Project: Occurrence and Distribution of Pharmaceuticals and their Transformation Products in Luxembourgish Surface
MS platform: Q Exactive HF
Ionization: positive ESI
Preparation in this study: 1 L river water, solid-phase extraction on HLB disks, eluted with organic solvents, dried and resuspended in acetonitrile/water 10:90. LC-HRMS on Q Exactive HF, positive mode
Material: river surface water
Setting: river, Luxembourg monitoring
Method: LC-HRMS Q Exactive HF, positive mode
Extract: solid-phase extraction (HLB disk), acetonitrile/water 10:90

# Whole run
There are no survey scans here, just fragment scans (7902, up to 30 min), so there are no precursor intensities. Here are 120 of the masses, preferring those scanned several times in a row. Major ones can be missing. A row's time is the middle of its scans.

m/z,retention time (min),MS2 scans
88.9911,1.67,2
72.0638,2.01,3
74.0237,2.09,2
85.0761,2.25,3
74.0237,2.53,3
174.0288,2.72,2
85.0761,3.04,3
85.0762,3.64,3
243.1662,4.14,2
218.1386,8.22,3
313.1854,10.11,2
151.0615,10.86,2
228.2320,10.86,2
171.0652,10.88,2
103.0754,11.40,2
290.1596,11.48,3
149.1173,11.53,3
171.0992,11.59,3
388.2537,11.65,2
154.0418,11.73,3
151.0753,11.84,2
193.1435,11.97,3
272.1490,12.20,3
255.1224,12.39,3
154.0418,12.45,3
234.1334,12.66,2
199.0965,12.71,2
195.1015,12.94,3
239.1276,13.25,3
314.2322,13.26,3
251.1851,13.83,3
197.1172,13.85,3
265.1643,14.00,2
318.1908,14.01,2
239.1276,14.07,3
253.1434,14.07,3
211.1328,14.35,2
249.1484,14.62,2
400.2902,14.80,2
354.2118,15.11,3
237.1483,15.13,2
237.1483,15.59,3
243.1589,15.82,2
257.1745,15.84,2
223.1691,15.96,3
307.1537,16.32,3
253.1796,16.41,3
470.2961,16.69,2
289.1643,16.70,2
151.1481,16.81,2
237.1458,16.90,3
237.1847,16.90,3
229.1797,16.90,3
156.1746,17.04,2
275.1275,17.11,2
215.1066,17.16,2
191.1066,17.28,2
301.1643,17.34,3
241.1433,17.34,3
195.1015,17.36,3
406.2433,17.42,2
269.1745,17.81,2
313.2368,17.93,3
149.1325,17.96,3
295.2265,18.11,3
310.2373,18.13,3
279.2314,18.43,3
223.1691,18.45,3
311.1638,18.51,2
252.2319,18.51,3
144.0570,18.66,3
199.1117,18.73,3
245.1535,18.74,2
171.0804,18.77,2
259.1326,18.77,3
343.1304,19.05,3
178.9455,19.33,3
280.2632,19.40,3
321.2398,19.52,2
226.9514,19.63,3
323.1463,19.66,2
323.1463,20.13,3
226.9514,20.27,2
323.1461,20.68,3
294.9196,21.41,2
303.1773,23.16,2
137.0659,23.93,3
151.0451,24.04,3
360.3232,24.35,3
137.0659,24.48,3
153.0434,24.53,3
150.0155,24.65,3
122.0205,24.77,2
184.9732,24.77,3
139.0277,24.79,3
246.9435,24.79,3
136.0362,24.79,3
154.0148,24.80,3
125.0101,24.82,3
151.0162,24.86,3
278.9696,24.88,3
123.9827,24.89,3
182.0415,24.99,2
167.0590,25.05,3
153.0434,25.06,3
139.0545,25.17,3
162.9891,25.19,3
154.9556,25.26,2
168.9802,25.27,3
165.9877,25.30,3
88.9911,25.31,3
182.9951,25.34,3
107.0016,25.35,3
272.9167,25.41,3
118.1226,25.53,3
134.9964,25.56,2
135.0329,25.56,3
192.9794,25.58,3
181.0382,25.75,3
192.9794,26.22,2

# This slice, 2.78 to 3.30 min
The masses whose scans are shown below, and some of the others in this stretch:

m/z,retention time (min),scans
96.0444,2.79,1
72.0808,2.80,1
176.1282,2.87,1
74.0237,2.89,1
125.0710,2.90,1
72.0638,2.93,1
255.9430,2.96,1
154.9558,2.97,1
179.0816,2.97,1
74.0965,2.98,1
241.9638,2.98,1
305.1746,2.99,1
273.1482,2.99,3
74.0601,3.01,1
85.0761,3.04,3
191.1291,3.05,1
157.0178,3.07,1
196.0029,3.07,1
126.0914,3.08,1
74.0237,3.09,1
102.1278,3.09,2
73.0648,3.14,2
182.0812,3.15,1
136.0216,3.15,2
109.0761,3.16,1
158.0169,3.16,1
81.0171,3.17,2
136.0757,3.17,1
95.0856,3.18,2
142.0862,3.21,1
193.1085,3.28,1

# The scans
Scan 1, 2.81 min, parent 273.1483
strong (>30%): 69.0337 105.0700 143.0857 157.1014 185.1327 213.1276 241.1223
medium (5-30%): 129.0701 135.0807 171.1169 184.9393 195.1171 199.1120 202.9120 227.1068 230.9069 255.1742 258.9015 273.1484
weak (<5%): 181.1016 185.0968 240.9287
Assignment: The ion is C17H21O3+.
Peak assignments: 69.0337 C4H5O+ | 105.0700 C8H9+ loss of C9H12O3 | 129.0701 C10H9+ loss of C7H12O3 | 135.0807 C9H11O+ loss of C8H10O2 | 143.0857 C11H11+ loss of C6H10O3 | 157.1014 C12H13+ loss of C5H8O3 | 171.1169 C13H15+ loss of C4H6O3 | 181.1016 C14H13+ loss of C3H8O3 | 185.0968 C13H13O+ loss of C4H8O2 | 185.1327 C14H17+ loss of C3H4O3 | 195.1171 C15H15+ loss of C2H6O3 | 199.1120 C14H15O+ loss of C3H6O2 | 213.1276 C15H17O+ loss of C2H4O2 | 227.1068 C15H15O2+ loss of C2H6O | 241.1223 C16H17O2+ loss of CH4O | 273.1484 C17H21O3+ precursor

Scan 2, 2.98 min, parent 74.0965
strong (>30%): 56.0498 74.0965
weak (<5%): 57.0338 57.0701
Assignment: Tentative composition C4H12N+.

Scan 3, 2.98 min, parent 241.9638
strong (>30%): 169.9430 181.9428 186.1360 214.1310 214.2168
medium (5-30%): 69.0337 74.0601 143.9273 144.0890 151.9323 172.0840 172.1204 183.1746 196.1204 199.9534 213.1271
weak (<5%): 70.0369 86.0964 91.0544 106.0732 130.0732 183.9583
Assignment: Neutral losses: C2H2O to 199.9534, C2H4O2 to 181.9428.

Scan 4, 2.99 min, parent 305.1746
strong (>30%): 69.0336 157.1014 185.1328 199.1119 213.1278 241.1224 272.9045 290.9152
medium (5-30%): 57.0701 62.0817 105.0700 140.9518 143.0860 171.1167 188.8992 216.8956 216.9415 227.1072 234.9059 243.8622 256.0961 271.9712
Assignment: The ion is C18H25O4+.
Peak assignments: 57.0701 C4H9+ | 69.0336 C4H5O+ | 105.0700 C8H9+ | 143.0860 C11H11+ loss of C7H14O4 | 157.1014 C12H13+ loss of C6H12O4 | 171.1167 C13H15+ loss of C5H10O4 | 185.1328 C14H17+ loss of C4H8O4 | 199.1119 C14H15O+ loss of C4H10O3 | 213.1278 C15H17O+ loss of C3H8O3 | 227.1072 C15H15O2+ | 241.1224 C16H17O2+

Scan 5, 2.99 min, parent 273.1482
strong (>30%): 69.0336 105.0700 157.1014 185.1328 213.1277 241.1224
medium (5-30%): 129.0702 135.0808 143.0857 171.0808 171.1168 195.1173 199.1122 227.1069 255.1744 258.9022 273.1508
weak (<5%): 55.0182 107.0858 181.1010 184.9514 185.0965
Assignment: The ion is C17H21O3+.
Peak assignments: 69.0336 C4H5O+ | 105.0700 C8H9+ loss of C9H12O3 | 129.0702 C10H9+ loss of C7H12O3 | 135.0808 C9H11O+ loss of C8H10O2 | 143.0857 C11H11+ loss of C6H10O3 | 157.1014 C12H13+ loss of C5H8O3 | 171.0808 C12H11O+ loss of C5H10O2 | 171.1168 C13H15+ loss of C4H6O3 | 185.1328 C14H17+ loss of C3H4O3 | 195.1173 C15H15+ loss of C2H6O3 | 199.1122 C14H15O+ loss of C3H6O2 | 213.1277 C15H17O+ loss of C2H4O2 | 227.1069 C15H15O2+ loss of C2H6O | 241.1224 C16H17O2+ loss of CH4O | 273.1508 C17H21O3+ precursor

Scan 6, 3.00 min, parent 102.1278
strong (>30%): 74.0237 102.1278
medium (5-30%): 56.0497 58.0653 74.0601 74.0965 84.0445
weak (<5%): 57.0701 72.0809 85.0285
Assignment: Likely formula C6H15N ([M+H]+, ion C6H16N+).

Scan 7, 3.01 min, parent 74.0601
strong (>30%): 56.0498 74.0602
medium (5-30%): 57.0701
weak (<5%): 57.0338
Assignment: Likely formula C3H7NO ([M+H]+, ion C3H8NO+).
Candidates for C3H7NO [M+H]+, with the chance of each: Aminoacetone, CC(=O)CN 0.28 | none of these 0.72
Peak assignments: 56.0498 C3H6N+ loss of H2O | 57.0338 C3H5O+ loss of NH3 | 74.0602 C3H8NO+ precursor

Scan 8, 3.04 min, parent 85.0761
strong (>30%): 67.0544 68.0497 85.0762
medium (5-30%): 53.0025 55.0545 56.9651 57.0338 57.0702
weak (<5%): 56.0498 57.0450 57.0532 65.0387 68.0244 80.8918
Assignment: Likely formula C4H8N2 ([M+H]+, ion C4H9N2+).
Peak assignments: 56.0498 C3H6N+ loss of CH3N | 68.0497 C4H6N+ loss of NH3 | 85.0762 C4H9N2+ precursor

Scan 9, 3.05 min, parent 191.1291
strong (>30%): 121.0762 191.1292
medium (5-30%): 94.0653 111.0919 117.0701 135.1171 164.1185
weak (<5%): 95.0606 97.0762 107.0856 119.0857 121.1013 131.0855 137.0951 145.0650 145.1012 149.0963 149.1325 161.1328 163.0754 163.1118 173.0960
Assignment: Tentative composition C10H15N4+.
Peak assignments: 94.0653 C6H8N+ loss of C4H7N3 | 95.0606 C5H7N2+ loss of C5H8N2 | 97.0762 C5H9N2+ loss of C5H6N2 | 107.0856 C8H11+ loss of C2H4N4 | 111.0919 C6H11N2+ loss of C4H4N2 | 121.0762 C7H9N2+ loss of C3H6N2 | 164.1185 C9H14N3+ loss of HCN | 191.1292 C10H15N4+ precursor

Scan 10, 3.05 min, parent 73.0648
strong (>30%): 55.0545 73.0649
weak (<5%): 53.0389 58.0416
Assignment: Likely formula C4H8O ([M+H]+, ion C4H9O+). Likely class: Organooxygen compounds.
Candidates for C4H8O [M+H]+, with the chance of each: Butanone, CCC(C)=O 0.47 | 2-methylpropanal, CC(C)C=O 0.11 | none of these 0.42
Peak assignments: 55.0545 C4H7+ loss of H2O | 73.0649 C4H9O+ precursor

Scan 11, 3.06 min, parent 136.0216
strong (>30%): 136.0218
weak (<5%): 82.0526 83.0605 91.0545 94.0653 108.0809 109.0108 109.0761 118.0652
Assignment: Tentative composition C7H6NS+.

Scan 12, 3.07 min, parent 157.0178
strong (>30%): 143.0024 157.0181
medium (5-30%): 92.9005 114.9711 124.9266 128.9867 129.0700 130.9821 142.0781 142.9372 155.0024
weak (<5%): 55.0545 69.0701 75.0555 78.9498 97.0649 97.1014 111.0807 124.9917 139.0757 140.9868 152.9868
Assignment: Neutral losses: C2H4 to 128.9867, C3H6 to 114.9711.

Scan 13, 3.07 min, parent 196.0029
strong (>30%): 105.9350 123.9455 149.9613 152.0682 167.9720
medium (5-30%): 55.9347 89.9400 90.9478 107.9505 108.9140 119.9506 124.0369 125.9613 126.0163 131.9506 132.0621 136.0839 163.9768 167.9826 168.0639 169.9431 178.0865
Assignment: Reads as iron adduct ion (FeC4H12O5+).

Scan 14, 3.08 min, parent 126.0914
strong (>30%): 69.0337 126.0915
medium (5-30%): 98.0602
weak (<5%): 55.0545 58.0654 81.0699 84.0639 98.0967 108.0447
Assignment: The ion is C7H12NO+. May be an in-source fragment.
Peak assignments: 69.0337 C4H5O+ loss of C3H7N | 98.0602 C5H8NO+ loss of C2H4 | 126.0915 C7H12NO+ precursor

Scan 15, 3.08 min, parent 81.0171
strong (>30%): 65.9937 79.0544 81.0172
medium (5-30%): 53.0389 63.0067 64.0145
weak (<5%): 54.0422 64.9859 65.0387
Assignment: Neutral losses: H2O to 63.0067.

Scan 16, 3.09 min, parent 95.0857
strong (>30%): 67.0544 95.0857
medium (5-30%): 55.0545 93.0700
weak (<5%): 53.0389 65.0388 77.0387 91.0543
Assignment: The ion is C7H11+.
Peak assignments: 53.0389 C4H5+ loss of C3H6 | 55.0545 C4H7+ loss of C3H4 | 65.0388 C5H5+ loss of C2H6 | 67.0544 C5H7+ loss of C2H4 | 95.0857 C7H11+ precursor

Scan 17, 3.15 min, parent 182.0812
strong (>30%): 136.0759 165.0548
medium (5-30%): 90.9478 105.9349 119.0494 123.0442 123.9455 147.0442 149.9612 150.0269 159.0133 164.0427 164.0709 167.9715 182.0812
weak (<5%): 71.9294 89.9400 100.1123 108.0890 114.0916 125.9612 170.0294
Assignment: Tyrosine, NC(Cc1ccc(O)cc1)C(=O)O; C9H11NO3, [M+H]+. No standard was run. Likely class: Carboxylic acids and derivatives.
Candidates for C9H11NO3 [M+H]+, with the chance of each: Tyrosine, NC(Cc1ccc(O)cc1)C(=O)O 0.97 | none of these 0.03
Peak assignments: 119.0494 C8H7O+ loss of CH5NO2 | 123.0442 C7H7O2+ loss of C2H5NO | 136.0759 C8H10NO+ tyrosine immonium | 147.0442 C9H7O2+ loss of H2O + NH3 | 164.0709 C9H10NO2+ loss of H2O | 165.0548 C9H9O3+ loss of NH3 | 182.0812 C9H12NO3+ precursor

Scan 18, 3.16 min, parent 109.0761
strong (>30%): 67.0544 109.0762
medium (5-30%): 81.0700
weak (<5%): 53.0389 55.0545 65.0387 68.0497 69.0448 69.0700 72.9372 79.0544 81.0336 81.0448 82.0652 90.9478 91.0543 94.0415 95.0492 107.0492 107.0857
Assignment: Likely formula C6H8N2 ([M+H]+, ion C6H9N2+).
Candidates for C6H8N2 [M+H]+, with the chance of each: 2,5-dimethylpyrazine, Cc1cnc(C)cn1 0.35 | 2,6-dimethylpyrazine, Cc1cncc(C)n1 0.15 | 2,3-dimethylpyrazine, Cc1nccnc1C 0.07 | none of these 0.43
Peak assignments: 55.0545 C4H7+ loss of C2H2N2 | 67.0544 C5H7+ loss of CH2N2 | 69.0700 C5H9+ loss of CN2 | 81.0448 C4H5N2+ loss of C2H4 | 109.0762 C6H9N2+ precursor

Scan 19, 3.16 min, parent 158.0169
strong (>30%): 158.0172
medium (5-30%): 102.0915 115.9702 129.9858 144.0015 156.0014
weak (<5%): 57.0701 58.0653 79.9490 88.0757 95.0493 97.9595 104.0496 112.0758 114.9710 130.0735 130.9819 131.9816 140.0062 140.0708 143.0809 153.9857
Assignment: Likely metal adduct ion.

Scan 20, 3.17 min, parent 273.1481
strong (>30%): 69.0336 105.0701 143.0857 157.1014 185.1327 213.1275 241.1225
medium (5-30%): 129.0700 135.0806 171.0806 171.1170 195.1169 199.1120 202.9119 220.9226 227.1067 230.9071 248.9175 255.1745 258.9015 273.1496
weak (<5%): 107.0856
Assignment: Tentative composition C17H21O3+.
Peak assignments: 69.0336 C4H5O+ | 105.0701 C8H9+ loss of C9H12O3 | 129.0700 C10H9+ loss of C7H12O3 | 135.0806 C9H11O+ loss of C8H10O2 | 143.0857 C11H11+ loss of C6H10O3 | 157.1014 C12H13+ loss of C5H8O3 | 171.0806 C12H11O+ loss of C5H10O2 | 171.1170 C13H15+ loss of C4H6O3 | 185.1327 C14H17+ loss of C3H4O3 | 195.1169 C15H15+ loss of C2H6O3 | 199.1120 C14H15O+ loss of C3H6O2 | 213.1275 C15H17O+ loss of C2H4O2 | 227.1067 C15H15O2+ loss of C2H6O | 241.1225 C16H17O2+ loss of CH4O | 273.1496 C17H21O3+ precursor

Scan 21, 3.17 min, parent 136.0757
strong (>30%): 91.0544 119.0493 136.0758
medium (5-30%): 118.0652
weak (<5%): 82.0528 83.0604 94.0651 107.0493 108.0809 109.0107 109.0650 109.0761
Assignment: The ion is C8H10NO+. May be an in-source fragment.
Peak assignments: 91.0544 C7H7+ loss of CH3NO | 94.0651 C6H8N+ loss of C2H2O | 118.0652 C8H8N+ loss of H2O | 119.0493 C8H7O+ loss of NH3 | 136.0758 C8H10NO+ precursor

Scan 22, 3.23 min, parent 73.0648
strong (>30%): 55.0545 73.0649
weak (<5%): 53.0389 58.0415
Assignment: Likely formula C4H8O ([M+H]+, ion C4H9O+). Likely class: Organooxygen compounds.
Candidates for C4H8O [M+H]+, with the chance of each: Butanone, CCC(C)=O 0.47 | 2-methylpropanal, CC(C)C=O 0.11 | none of these 0.42
Peak assignments: 55.0545 C4H7+ loss of H2O | 73.0649 C4H9O+ precursor

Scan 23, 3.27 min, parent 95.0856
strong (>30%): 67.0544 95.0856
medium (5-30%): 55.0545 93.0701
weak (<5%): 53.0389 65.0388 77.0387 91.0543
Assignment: The ion is C7H11+.
Peak assignments: 53.0389 C4H5+ loss of C3H6 | 55.0545 C4H7+ loss of C3H4 | 65.0388 C5H5+ loss of C2H6 | 67.0544 C5H7+ loss of C2H4 | 95.0856 C7H11+ precursor

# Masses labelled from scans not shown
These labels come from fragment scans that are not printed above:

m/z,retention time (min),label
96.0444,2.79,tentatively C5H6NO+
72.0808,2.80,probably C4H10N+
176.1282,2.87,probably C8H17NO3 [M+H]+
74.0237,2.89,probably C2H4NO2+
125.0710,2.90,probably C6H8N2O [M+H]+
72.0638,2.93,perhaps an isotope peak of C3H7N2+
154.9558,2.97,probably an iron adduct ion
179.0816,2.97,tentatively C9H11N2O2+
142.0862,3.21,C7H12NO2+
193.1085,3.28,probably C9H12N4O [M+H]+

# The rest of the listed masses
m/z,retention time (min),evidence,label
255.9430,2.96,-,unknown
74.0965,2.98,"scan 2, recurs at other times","tentatively C4H12N+ (perhaps background, or a peak's tail)"
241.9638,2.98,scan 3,unknown
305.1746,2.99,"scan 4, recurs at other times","C18H25O4+ (perhaps background, or a peak's tail)"
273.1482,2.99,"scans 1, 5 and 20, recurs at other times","C17H21O3+ (perhaps background, or a peak's tail)"
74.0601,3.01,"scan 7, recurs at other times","probably C3H7NO [M+H]+ (perhaps background, or a peak's tail)"
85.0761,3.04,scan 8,probably C4H8N2 [M+H]+
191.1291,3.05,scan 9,tentatively C10H15N4+
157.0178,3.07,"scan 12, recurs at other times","unknown (perhaps background, or a peak's tail)"
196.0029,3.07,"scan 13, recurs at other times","probably an iron adduct ion (perhaps background, or a peak's tail)"
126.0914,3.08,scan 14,C7H12NO+
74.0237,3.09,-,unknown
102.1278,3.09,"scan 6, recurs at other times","probably C6H15N [M+H]+ (perhaps background, or a peak's tail)"
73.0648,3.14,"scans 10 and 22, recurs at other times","probably C4H8O [M+H]+ (perhaps background, or a peak's tail)"
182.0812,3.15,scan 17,"Tyrosine, C9H11NO3 [M+H]+"
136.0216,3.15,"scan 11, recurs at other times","tentatively C7H6NS+ (perhaps background, or a peak's tail)"
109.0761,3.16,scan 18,probably C6H8N2 [M+H]+
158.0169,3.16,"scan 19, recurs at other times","probably a metal adduct ion (perhaps background, or a peak's tail)"
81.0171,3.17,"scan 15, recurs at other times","unknown (perhaps background, or a peak's tail)"
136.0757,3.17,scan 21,C8H10NO+
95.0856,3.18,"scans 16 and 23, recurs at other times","C7H11+ (perhaps background, or a peak's tail)"